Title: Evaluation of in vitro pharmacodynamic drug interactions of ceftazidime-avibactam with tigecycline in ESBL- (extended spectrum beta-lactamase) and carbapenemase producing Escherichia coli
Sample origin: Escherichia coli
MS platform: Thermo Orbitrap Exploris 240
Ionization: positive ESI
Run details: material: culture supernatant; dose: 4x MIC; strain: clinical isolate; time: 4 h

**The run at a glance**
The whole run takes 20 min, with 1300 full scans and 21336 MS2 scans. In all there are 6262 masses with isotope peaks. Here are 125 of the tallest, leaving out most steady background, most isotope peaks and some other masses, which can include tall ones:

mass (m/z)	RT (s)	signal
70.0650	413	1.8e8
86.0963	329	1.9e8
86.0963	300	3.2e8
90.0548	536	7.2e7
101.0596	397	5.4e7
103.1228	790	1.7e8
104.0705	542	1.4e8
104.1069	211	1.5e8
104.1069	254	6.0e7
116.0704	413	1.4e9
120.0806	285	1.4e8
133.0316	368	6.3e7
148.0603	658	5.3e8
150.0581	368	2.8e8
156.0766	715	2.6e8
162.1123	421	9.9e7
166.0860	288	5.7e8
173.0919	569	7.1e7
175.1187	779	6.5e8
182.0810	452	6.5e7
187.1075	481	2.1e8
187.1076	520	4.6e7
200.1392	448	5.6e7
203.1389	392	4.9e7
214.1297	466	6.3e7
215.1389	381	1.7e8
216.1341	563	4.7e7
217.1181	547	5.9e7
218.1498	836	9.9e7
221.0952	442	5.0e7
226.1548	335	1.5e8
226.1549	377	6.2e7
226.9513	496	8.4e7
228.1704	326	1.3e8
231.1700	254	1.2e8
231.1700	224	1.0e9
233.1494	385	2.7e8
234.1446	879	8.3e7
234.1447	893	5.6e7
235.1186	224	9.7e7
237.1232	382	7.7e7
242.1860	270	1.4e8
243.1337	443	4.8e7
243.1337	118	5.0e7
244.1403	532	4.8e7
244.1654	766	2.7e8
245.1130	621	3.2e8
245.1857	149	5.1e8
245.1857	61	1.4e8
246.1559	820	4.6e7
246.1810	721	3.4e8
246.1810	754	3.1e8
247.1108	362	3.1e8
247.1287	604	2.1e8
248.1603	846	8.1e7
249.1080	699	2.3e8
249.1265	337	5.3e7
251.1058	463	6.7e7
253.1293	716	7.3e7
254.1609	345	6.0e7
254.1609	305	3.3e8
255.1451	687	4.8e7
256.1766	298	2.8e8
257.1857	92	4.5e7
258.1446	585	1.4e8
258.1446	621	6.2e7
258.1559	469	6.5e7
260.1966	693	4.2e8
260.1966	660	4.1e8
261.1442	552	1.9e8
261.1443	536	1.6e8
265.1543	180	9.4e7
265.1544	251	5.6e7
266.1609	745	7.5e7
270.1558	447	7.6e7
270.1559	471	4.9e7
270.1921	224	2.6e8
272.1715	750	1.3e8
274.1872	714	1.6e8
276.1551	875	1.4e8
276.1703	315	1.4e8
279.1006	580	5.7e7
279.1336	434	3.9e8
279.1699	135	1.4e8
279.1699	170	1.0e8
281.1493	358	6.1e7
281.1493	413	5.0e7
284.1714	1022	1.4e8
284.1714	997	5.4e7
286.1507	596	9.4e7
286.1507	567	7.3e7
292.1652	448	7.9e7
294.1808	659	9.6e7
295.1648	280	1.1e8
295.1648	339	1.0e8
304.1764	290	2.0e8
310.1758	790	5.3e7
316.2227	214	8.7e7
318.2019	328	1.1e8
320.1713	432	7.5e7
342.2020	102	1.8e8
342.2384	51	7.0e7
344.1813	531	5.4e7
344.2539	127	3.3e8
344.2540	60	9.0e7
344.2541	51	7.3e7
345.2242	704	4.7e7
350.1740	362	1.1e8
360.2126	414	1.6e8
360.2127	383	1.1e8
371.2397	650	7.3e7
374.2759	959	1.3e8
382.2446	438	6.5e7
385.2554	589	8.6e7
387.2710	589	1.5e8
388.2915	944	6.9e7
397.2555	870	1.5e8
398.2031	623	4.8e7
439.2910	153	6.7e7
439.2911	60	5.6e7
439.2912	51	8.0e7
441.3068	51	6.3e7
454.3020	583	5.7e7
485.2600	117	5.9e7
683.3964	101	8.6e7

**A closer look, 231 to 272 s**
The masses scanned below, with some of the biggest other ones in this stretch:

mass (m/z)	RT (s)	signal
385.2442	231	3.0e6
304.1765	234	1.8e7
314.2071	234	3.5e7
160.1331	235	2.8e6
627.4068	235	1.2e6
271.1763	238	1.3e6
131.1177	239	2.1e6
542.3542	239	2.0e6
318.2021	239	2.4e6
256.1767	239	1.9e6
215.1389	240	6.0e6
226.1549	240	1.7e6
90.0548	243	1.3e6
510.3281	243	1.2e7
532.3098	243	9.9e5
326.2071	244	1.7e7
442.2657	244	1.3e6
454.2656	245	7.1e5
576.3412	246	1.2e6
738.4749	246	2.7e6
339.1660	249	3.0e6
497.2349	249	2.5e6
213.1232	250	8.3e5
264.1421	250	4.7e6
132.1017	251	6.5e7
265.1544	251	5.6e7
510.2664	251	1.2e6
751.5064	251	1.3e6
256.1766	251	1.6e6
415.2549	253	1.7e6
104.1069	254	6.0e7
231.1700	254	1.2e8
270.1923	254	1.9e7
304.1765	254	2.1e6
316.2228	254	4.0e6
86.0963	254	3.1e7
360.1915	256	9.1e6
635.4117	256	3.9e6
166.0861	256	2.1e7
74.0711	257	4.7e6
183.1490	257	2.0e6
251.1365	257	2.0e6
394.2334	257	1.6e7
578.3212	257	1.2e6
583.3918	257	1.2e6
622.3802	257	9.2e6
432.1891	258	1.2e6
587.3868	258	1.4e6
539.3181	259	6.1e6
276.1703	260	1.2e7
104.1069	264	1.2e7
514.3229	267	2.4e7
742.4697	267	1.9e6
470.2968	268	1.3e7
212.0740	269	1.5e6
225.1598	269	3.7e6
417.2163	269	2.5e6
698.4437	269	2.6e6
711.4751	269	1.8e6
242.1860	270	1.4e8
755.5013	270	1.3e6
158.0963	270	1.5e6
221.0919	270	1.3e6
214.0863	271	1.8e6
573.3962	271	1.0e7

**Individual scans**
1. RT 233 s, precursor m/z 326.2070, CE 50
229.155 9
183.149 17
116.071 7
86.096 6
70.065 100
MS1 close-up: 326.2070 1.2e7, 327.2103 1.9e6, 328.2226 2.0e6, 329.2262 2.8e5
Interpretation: C16H28N3O4+; most likely C16H27N3O4 as [M+H]+. No structure assigned. (p = 0.99).
Peak formulas, by exact mass: 229.155: C11H21N2O3+; 183.149: C10H19N2O+; 116.071: C5H10NO2+; 86.096: C5H12N+; 70.065: C4H8N+
Structure candidates for C16H27N3O4 [M+H]+, most likely first: Pro-Ile-Pro, CCC(C)C(NC(=O)C1CCCN1)C(=O)N1CCCC1C(=O)O, p=0.16; Ile-Pro-Pro, CCC(C)C(N)C(=O)N1CCCC1C(=O)N1CCCC1C(=O)O, p=0.08; Pro-Leu-Pro, CC(C)CC(NC(=O)C1CCCN1)C(=O)N1CCCC1C(=O)O, p=0.07; none of these, p=0.69

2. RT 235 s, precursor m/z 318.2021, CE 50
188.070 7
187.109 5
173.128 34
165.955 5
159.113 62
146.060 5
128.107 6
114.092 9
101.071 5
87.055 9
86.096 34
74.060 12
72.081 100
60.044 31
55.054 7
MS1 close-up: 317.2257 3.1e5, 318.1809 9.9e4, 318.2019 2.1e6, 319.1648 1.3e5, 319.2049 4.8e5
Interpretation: C14H28N3O5+; most likely C14H27N3O5 as [M+H]+. No structure assigned. (p = 1.00). Class: Carboxylic acids and derivatives.
Peak formulas, by exact mass: 173.128: C8H17N2O2+; 159.113: C7H15N2O2+; 146.060: C9H8NO+; 128.107: C7H14NO+; 114.092: C6H12NO+; 101.071: C4H9N2O+; 87.055: C3H7N2O+; 86.096: C5H12N+; 74.060: C3H8NO+; 72.081: C4H10N+; 60.044: C2H6NO+; 55.054: C4H7+
Structure candidates for C14H27N3O5 [M+H]+, most likely first: Ser-Val-Leu, CC(C)CC(NC(=O)C(NC(=O)C(N)CO)C(C)C)C(=O)O, p=0.12; Ser-Leu-Val, CC(C)CC(NC(=O)C(N)CO)C(=O)NC(C(=O)O)C(C)C, p=0.06; Ser-Val-Ile, CCC(C)C(NC(=O)C(NC(=O)C(N)CO)C(C)C)C(=O)O, p=0.04; none of these, p=0.78

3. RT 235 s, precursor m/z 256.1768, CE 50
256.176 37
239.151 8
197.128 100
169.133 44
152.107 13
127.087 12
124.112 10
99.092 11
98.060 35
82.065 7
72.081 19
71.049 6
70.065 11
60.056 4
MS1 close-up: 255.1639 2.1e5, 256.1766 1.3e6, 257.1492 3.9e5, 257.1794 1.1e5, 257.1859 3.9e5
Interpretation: C11H22N5O2+; most likely C11H21N5O2 as [M+H]+. No structure assigned. (p = 0.99). Class: Carboxylic acids and derivatives.
Peak formulas, by exact mass: 256.176: C11H22N5O2+ precursor; 239.151: C11H19N4O2+; 197.128: C10H17N2O2+; 169.133: C9H17N2O+; 152.107: C9H14NO+; 127.087: C6H11N2O+; 124.112: C8H14N+; 99.092: C5H11N2+; 98.060: C5H8NO+; 82.065: C5H8N+; 72.081: C4H10N+; 71.049: C4H7O+; 70.065: C4H8N+
Structure candidates for C11H21N5O2 [M+H]+, most likely first: CC(C)C1NC(=O)C(CCCNC(=N)N)NC1=O (in silico), p=0.20; none of these, p=0.80

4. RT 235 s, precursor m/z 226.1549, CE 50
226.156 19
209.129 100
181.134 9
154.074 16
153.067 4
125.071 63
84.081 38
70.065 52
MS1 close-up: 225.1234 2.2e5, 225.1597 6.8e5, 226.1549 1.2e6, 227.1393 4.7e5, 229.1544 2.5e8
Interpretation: C11H20N3O2+; most likely C11H19N3O2 as [M+H]+. No structure assigned. (p = 0.83). Class: Carboxylic acids and derivatives.
Peak formulas, by exact mass: 226.156: C11H20N3O2+ precursor; 209.129: C11H17N2O2+; 181.134: C10H17N2O+; 154.074: C7H10N2O2+•; 153.067: C7H9N2O2+; 125.071: C6H9N2O+; 84.081: C5H10N+; 70.065: C4H8N+

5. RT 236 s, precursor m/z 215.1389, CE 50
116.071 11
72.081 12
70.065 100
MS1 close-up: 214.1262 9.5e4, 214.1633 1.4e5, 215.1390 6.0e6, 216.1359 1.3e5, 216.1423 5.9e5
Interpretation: [M+H]+ of H-Pro-Val-OH (C10H18N2O3); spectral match. C(=O)(O)C(NC(=O)C1CCCN1)C(C)C.
Peak formulas, by exact mass: 116.071: C5H10NO2+ from *NC(C(=O)O)C(C)C; 72.081: C4H10N+ valine immonium; 70.065: C4H8N+ pyrrolinium (proline/pyrrolidine immonium)

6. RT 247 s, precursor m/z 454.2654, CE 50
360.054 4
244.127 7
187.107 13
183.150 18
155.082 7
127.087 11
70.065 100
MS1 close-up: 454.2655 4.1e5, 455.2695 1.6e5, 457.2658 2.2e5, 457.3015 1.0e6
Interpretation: C21H36N5O6+; most likely C21H35N5O6 as [M+H]+. No structure assigned. (p = 0.99). Class: Polypeptides.
Peak formulas, by exact mass: 187.107: C8H15N2O3+; 183.150: C10H19N2O+; 155.082: C7H11N2O2+; 127.087: C6H11N2O+; 70.065: C4H8N+

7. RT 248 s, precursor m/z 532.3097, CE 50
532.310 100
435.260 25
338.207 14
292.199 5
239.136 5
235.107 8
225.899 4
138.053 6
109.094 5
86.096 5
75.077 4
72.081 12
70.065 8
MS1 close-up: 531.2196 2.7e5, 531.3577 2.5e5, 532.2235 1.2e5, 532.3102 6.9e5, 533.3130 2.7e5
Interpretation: Tentatively CC(C)C(N)C(=O)NC(C(=O)NC(C(=O)N1CCCC1C(=O)N1CCCC1C(=O)O)C(C)C)C(C)C or a related isomer (C25H43N5O6, [M+Na]+). (p = 0.54).
Peak formulas, by exact mass: 532.310: C25H43N5NaO6+ precursor; 435.260: C22H35N4O5+; 338.207: C17H28N3O4+; 292.199: C14H27N3NaO2+; 239.136: C10H20N2NaO3+; 235.107: C12H15N2O3+; 138.053: C5H9NNaO2+; 86.096: C5H12N+; 72.081: C4H10N+; 70.065: C4H8N+

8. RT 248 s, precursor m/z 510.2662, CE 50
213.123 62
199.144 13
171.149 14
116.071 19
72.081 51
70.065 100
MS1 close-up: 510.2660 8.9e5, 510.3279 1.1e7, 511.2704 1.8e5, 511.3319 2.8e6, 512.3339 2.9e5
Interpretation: Small ions: 171.149 C9H19N2O+, 116.071 C5H10NO2+, 72.081 C4H10N+, 70.065 C4H8N+. Often a marker: 70.065 (proline immonium); isomers are possible. Formula candidates: C22H36N7O7+, score 0.10. The spectrum may be mixed.

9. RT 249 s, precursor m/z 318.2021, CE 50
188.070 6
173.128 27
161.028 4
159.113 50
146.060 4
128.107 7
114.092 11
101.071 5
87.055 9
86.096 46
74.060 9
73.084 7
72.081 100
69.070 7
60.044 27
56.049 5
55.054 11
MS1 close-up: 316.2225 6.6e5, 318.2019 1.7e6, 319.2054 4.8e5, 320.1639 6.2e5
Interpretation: C14H28N3O5+; most likely C14H27N3O5 as [M+H]+. No structure assigned. (p = 0.99). Class: Carboxylic acids and derivatives.
Peak formulas, by exact mass: 173.128: C8H17N2O2+; 159.113: C7H15N2O2+; 146.060: C9H8NO+; 128.107: C7H14NO+; 114.092: C6H12NO+; 101.071: C4H9N2O+; 87.055: C3H7N2O+; 86.096: C5H12N+; 74.060: C3H8NO+; 72.081: C4H10N+; 69.070: C5H9+; 60.044: C2H6NO+; 56.049: C3H6N+; 55.054: C4H7+
Structure candidates for C14H27N3O5 [M+H]+, most likely first: Ser-Val-Leu, CC(C)CC(NC(=O)C(NC(=O)C(N)CO)C(C)C)C(=O)O, p=0.12; Ser-Leu-Val, CC(C)CC(NC(=O)C(N)CO)C(=O)NC(C(=O)O)C(C)C, p=0.06; Ser-Val-Ile, CCC(C)C(NC(=O)C(NC(=O)C(N)CO)C(C)C)C(=O)O, p=0.04; none of these, p=0.78

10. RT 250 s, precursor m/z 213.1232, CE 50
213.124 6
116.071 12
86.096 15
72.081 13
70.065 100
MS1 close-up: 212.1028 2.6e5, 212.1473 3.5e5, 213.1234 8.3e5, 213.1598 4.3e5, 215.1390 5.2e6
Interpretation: The ion is C10H17N2O3+. (p = 1.00). Class: Carboxylic acids and derivatives. Possibly formed in the source.
Peak formulas, by exact mass: 213.124: C10H17N2O3+ precursor; 116.071: C5H10NO2+; 86.096: C5H12N+; 72.081: C4H10N+; 70.065: C4H8N+

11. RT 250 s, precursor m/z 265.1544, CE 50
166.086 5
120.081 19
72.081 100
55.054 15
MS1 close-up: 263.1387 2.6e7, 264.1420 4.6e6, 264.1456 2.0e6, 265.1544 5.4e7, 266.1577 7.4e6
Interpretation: [M+H]+ of C14H20N2O3; probably Valylphenylalanine, CC(C)C(N)C(=O)NC(Cc1ccccc1)C(=O)O or a near isomer. (p = 0.86). Class: Carboxylic acids and derivatives.
Peak formulas, by exact mass: 166.086: C9H12NO2+; 120.081: C8H10N+; 72.081: C4H10N+; 55.054: C4H7+
Structure candidates for C14H20N2O3 [M+H]+, most likely first: Valylphenylalanine, CC(C)C(N)C(=O)NC(Cc1ccccc1)C(=O)O, p=0.44; none of these, p=0.56

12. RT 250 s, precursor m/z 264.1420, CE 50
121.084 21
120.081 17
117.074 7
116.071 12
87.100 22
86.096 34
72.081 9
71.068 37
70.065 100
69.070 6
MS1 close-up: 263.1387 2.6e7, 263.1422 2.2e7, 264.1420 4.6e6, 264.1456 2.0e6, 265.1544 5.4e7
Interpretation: Ion formula probably C14H19N2O3+. What was isolated is the M+1 isotope of that ion. (p = 0.79)

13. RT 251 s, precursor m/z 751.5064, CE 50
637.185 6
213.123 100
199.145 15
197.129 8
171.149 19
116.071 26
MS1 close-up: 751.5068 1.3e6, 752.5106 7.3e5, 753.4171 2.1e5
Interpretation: Small ions: 171.149 C9H19N2O+, 116.071 C5H10NO2+.

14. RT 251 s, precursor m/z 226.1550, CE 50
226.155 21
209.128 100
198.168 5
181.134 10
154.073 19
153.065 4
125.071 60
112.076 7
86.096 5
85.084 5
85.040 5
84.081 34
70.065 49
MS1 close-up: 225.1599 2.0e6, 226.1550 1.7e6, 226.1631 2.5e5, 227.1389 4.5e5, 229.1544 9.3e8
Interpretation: C11H20N3O2+; most likely C11H19N3O2 as [M+H]+. No structure assigned. (p = 0.82). Class: Carboxylic acids and derivatives.
Peak formulas, by exact mass: 226.155: C11H20N3O2+ precursor; 209.128: C11H17N2O2+; 181.134: C10H17N2O+; 154.073: C7H10N2O2+•; 153.065: C7H9N2O2+; 125.071: C6H9N2O+; 112.076: C6H10NO+; 86.096: C5H12N+; 85.040: C3H5N2O+; 84.081: C5H10N+; 70.065: C4H8N+

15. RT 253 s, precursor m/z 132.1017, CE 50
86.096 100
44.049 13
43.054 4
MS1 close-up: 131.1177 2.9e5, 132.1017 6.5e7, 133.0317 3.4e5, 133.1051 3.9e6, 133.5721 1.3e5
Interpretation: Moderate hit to Leucine, CC(C)CC(N)C(=O)O; C6H13NO2 as [M+H]+. The formula is firmer than the structure. Could also be Norleucine (CCCCC(N)C(=O)O).
Peak formulas, by exact mass: 86.096: C5H12N+; 44.049: C2H6N+; 43.054: C3H7+

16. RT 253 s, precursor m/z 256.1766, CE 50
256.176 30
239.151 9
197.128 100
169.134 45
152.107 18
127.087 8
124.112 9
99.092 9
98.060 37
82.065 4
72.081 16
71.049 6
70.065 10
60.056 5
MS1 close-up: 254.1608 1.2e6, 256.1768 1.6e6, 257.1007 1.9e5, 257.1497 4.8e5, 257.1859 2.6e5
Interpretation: C11H22N5O2+; most likely C11H21N5O2 as [M+H]+. No structure assigned. (p = 0.99). Class: Carboxylic acids and derivatives.
Peak formulas, by exact mass: 256.176: C11H22N5O2+ precursor; 197.128: C10H17N2O2+; 169.134: C9H17N2O+; 152.107: C9H14NO+; 127.087: C6H11N2O+; 124.112: C8H14N+; 99.092: C5H11N2+; 98.060: C5H8NO+; 82.065: C5H8N+; 72.081: C4H10N+; 71.049: C4H7O+; 70.065: C4H8N+
Structure candidates for C11H21N5O2 [M+H]+, most likely first: CC(C)C1NC(=O)C(CCCNC(=N)N)NC1=O (in silico), p=0.20; none of these, p=0.80

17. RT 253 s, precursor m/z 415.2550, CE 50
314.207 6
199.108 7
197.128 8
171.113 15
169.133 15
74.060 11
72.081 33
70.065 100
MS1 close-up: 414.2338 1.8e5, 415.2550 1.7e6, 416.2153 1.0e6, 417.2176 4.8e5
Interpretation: C19H35N4O6+; most likely C19H34N4O6 as [M+H]+. No structure assigned. (p = 1.00). Class: Polypeptides.
Peak formulas, by exact mass: 314.207: C15H28N3O4+; 199.108: C9H15N2O3+; 197.128: C10H17N2O2+; 171.113: C8H15N2O2+; 169.133: C9H17N2O+; 74.060: C3H8NO+; 72.081: C4H10N+; 70.065: C4H8N+
Structure candidates for C19H34N4O6 [M+H]+, most likely first: CC(C)C(NC(=O)C(NC(=O)C1CCCN1C(=O)C(N)C(C)O)C(C)C)C(=O)O (in silico), p=0.21; none of these, p=0.79

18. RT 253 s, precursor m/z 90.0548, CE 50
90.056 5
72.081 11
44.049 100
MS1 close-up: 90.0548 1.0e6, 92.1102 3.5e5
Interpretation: The ion is C3H8NO2+. Possibly formed in the source. (p = 1.00).
Peak formulas, by exact mass: 90.056: C3H8NO2+ precursor; 44.049: C2H6N+

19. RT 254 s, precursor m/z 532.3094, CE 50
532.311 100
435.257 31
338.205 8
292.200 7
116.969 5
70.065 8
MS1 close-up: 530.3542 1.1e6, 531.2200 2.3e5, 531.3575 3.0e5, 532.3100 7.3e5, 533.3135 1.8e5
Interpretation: C25H43N5NaO6+; most likely C25H43N5O6 as [M+Na]+. No structure assigned. (p = 0.98). Class: Polypeptides.
Peak formulas, by exact mass: 532.311: C25H43N5NaO6+ precursor; 435.257: C20H36N4NaO5+; 338.205: C15H29N3NaO4+; 292.200: C14H27N3NaO2+; 70.065: C4H8N+
Structure candidates for C25H43N5O6 [M+Na]+, most likely first: CC(C)CC(N)C(=O)NC(C)C(=O)NC(CC(C)C)C(=O)N1CCCC1C(=O)N1CCCC1C(=O)O, p=0.06; CC(C)C(N)C(=O)NC(C(=O)NC(C(=O)N1CCCC1C(=O)N1CCCC1C(=O)O)C(C)C)C(C)C, p=0.05; CCC(C)C(NC(=O)C(C)N)C(=O)NC(CC(C)C)C(=O)N1CCCC1C(=O)N1CCCC1C(=O)O, p=0.05; none of these, p=0.84

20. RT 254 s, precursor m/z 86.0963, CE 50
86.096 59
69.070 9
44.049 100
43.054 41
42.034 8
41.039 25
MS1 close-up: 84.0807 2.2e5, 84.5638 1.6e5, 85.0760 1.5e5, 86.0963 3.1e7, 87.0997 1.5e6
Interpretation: The ion is C5H12N+. Possibly formed in the source. (p = 1.00).
Peak formulas, by exact mass: 86.096: C5H12N+ precursor; 69.070: C5H9+; 44.049: C2H6N+; 43.054: C3H7+; 42.034: C2H4N+; 41.039: C3H5+

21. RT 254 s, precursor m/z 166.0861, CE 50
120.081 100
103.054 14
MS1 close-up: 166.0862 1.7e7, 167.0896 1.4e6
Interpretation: [M+H]+ of Phenylalanine (C9H11NO2); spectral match. NC(Cc1ccccc1)C(=O)O A positional isomer or stereoisomer could give the same spectrum.
Peak formulas, by exact mass: 120.081: C8H10N+; 103.054: C8H7+

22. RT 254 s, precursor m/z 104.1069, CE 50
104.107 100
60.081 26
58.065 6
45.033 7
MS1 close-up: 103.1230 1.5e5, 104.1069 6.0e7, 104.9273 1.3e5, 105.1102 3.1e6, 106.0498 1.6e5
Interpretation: Best structure, with high confidence: Choline, C[N+](C)(C)CCO (C5H14NO, [M]+). (p = 0.95).
Peak formulas, by exact mass: 104.107: C5H14NO+ precursor; 60.081: C3H10N+ protonated trimethylamine; 58.065: C3H8N+ dimethyliminium; 45.033: C2H5O+
Structure candidates for C5H14NO [M]+, most likely first: Choline, C[N+](C)(C)CCO, p=0.95; none of these, p=0.05

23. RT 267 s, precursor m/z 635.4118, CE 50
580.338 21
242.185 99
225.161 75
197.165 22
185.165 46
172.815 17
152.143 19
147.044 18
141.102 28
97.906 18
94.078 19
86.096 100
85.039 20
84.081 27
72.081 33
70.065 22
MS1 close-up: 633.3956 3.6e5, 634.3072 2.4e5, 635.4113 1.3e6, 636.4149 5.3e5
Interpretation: Ion formula probably C32H55N6O7+. (p = 0.56).
Peak formulas, by exact mass: 225.161: C12H21N2O2+; 197.165: C11H21N2O+; 185.165: C10H21N2O+; 152.143: C10H18N+; 147.044: C9H7O2+; 141.102: C7H13N2O+; 86.096: C5H12N+; 85.039: C3H5N2O+; 84.081: C5H10N+; 72.081: C4H10N+; 70.065: C4H8N+

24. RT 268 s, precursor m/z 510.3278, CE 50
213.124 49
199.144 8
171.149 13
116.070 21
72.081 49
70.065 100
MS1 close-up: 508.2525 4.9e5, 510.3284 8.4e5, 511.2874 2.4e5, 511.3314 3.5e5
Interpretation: This mass peaks at the same time as that of scan 7, and the two masses fit one molecule, C25H43N5O6, as [M+Na]+ there and [M+H]+ here. Tentatively CC(C)C(N)C(=O)NC(C(=O)NC(C(=O)N1CCCC1C(=O)N1CCCC1C(=O)O)C(C)C)C(C)C or a related isomer (C25H43N5O6, [M+H]+). (p = 0.53). Class: Polypeptides.
Peak formulas, by exact mass: 213.124: C10H17N2O3+; 199.144: C10H19N2O2+; 171.149: C9H19N2O+; 116.070: C5H10NO2+; 72.081: C4H10N+; 70.065: C4H8N+
Structure candidates for C25H43N5O6 [M+H]+, most likely first: CC(C)C(N)C(=O)NC(C(=O)NC(C(=O)N1CCCC1C(=O)N1CCCC1C(=O)O)C(C)C)C(C)C, p=0.47; none of these, p=0.53

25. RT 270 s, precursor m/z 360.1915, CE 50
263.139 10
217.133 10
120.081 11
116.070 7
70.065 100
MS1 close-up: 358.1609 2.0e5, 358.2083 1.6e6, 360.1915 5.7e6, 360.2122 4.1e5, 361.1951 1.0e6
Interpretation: [M+H]+ of C19H25N3O4; probably Pro-Pro-Phe, O=C(O)C(Cc1ccccc1)NC(=O)C1CCCN1C(=O)C1CCCN1 or a near isomer. (p = 0.73). Class: Polypeptides.
Peak formulas, by exact mass: 263.139: C14H19N2O3+; 217.133: C13H17N2O+; 120.081: C8H10N+; 116.070: C5H10NO2+; 70.065: C4H8N+

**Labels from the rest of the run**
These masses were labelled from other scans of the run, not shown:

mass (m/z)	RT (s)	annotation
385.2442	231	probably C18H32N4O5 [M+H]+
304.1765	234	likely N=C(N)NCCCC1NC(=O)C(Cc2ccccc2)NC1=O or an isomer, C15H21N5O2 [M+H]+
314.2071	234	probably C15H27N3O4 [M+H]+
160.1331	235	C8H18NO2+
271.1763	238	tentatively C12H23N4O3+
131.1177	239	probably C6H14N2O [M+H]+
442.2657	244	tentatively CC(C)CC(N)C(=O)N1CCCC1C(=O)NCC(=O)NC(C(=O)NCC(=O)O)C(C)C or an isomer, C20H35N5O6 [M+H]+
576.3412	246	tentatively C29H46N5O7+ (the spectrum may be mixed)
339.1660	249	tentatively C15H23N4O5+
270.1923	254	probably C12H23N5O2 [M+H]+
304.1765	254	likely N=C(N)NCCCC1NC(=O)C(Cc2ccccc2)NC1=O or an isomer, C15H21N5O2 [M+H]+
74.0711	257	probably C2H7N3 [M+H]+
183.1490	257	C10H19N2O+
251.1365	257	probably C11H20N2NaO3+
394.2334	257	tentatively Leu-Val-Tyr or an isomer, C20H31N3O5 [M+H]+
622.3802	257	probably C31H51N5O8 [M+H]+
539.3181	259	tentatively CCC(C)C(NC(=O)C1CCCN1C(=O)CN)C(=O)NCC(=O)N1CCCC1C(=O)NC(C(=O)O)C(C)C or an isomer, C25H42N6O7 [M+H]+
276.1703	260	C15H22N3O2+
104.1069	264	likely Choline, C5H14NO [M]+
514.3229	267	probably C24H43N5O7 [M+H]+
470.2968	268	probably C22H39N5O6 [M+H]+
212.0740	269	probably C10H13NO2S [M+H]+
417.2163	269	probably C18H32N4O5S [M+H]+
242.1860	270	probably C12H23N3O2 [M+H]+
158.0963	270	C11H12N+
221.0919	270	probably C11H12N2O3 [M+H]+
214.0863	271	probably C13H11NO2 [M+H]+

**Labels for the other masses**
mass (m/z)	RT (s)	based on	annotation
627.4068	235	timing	probably [2M+H]+ of the molecule that gives 314.2071 (C15H27N3O4)
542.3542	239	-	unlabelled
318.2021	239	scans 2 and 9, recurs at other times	probably C14H27N3O5 [M+H]+ (perhaps background, or a peak's tail)
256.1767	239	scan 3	probably C11H21N5O2 [M+H]+
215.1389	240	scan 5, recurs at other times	putatively H-Pro-Val-OH, C10H18N2O3 [M+H]+ (perhaps background, or a peak's tail)
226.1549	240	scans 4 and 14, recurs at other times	probably C11H19N3O2 [M+H]+ (perhaps background, or a peak's tail)
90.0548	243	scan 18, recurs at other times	C3H8NO2+ (perhaps background, or a peak's tail)
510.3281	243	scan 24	tentatively CC(C)C(N)C(=O)NC(C(=O)NC(C(=O)N1CCCC1C(=O)N1CCCC1C(=O)O)C(C)C)C(C)C or an isomer, C25H43N5O6 [M+H]+
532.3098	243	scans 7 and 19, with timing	probably [M+Na]+ of the molecule that gives 510.3281 (C25H43N5O6)
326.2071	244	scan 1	probably C16H27N3O4 [M+H]+
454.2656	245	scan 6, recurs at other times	probably C21H35N5O6 [M+H]+ (perhaps background, or a peak's tail)
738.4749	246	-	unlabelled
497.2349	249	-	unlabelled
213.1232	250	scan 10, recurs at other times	C10H17N2O3+ (perhaps background, or a peak's tail)
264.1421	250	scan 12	perhaps an isotope peak of C14H19N2O3+
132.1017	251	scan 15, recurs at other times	tentatively Leucine or an isomer, C6H13NO2 [M+H]+ (perhaps background, or a peak's tail)
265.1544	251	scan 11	likely Valylphenylalanine or an isomer, C14H20N2O3 [M+H]+
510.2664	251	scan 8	unlabelled
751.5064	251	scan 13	unlabelled
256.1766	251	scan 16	probably C11H21N5O2 [M+H]+
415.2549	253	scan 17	probably C19H34N4O6 [M+H]+
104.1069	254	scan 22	Choline, C5H14NO [M]+
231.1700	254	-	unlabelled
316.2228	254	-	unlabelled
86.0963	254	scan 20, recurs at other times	C5H12N+ (perhaps background, or a peak's tail)
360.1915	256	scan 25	likely Pro-Pro-Phe or an isomer, C19H25N3O4 [M+H]+
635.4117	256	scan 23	tentatively C32H55N6O7+
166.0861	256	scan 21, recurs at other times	putatively Phenylalanine, C9H11NO2 [M+H]+ (perhaps background, or a peak's tail)
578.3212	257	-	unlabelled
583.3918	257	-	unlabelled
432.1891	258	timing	probably [M+K]+ of the molecule that gives 394.2334 (tentatively Leu-Val-Tyr or an isomer)
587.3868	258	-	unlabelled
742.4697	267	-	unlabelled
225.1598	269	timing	probably [M+H-NH3]+ of the molecule that gives 242.1860 (C12H23N3O2)
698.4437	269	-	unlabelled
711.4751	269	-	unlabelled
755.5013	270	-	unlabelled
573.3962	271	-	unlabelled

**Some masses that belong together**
- At 234 s, 2 masses probably come from one molecule, C15H27N3O4: 314.2071 [M+H]+ and 627.4068 [2M+H]+.
- At 243 s, 2 masses probably come from one molecule, tentatively CC(C)C(N)C(=O)NC(C(=O)NC(C(=O)N1CCCC1C(=O)N1CCCC1C(=O)O)C(C)C)C(C)C or an isomer (C25H43N5O6): 510.3281 [M+H]+ and 532.3098 [M+Na]+.
- At 257 s, 2 masses probably come from one molecule, tentatively Leu-Val-Tyr or an isomer (C20H31N3O5): 394.2334 [M+H]+ and 432.1891 [M+K]+.
- At 270 s, 2 masses probably come from one molecule, C12H23N3O2: 242.1860 [M+H]+ and 225.1598 [M+H-NH3]+.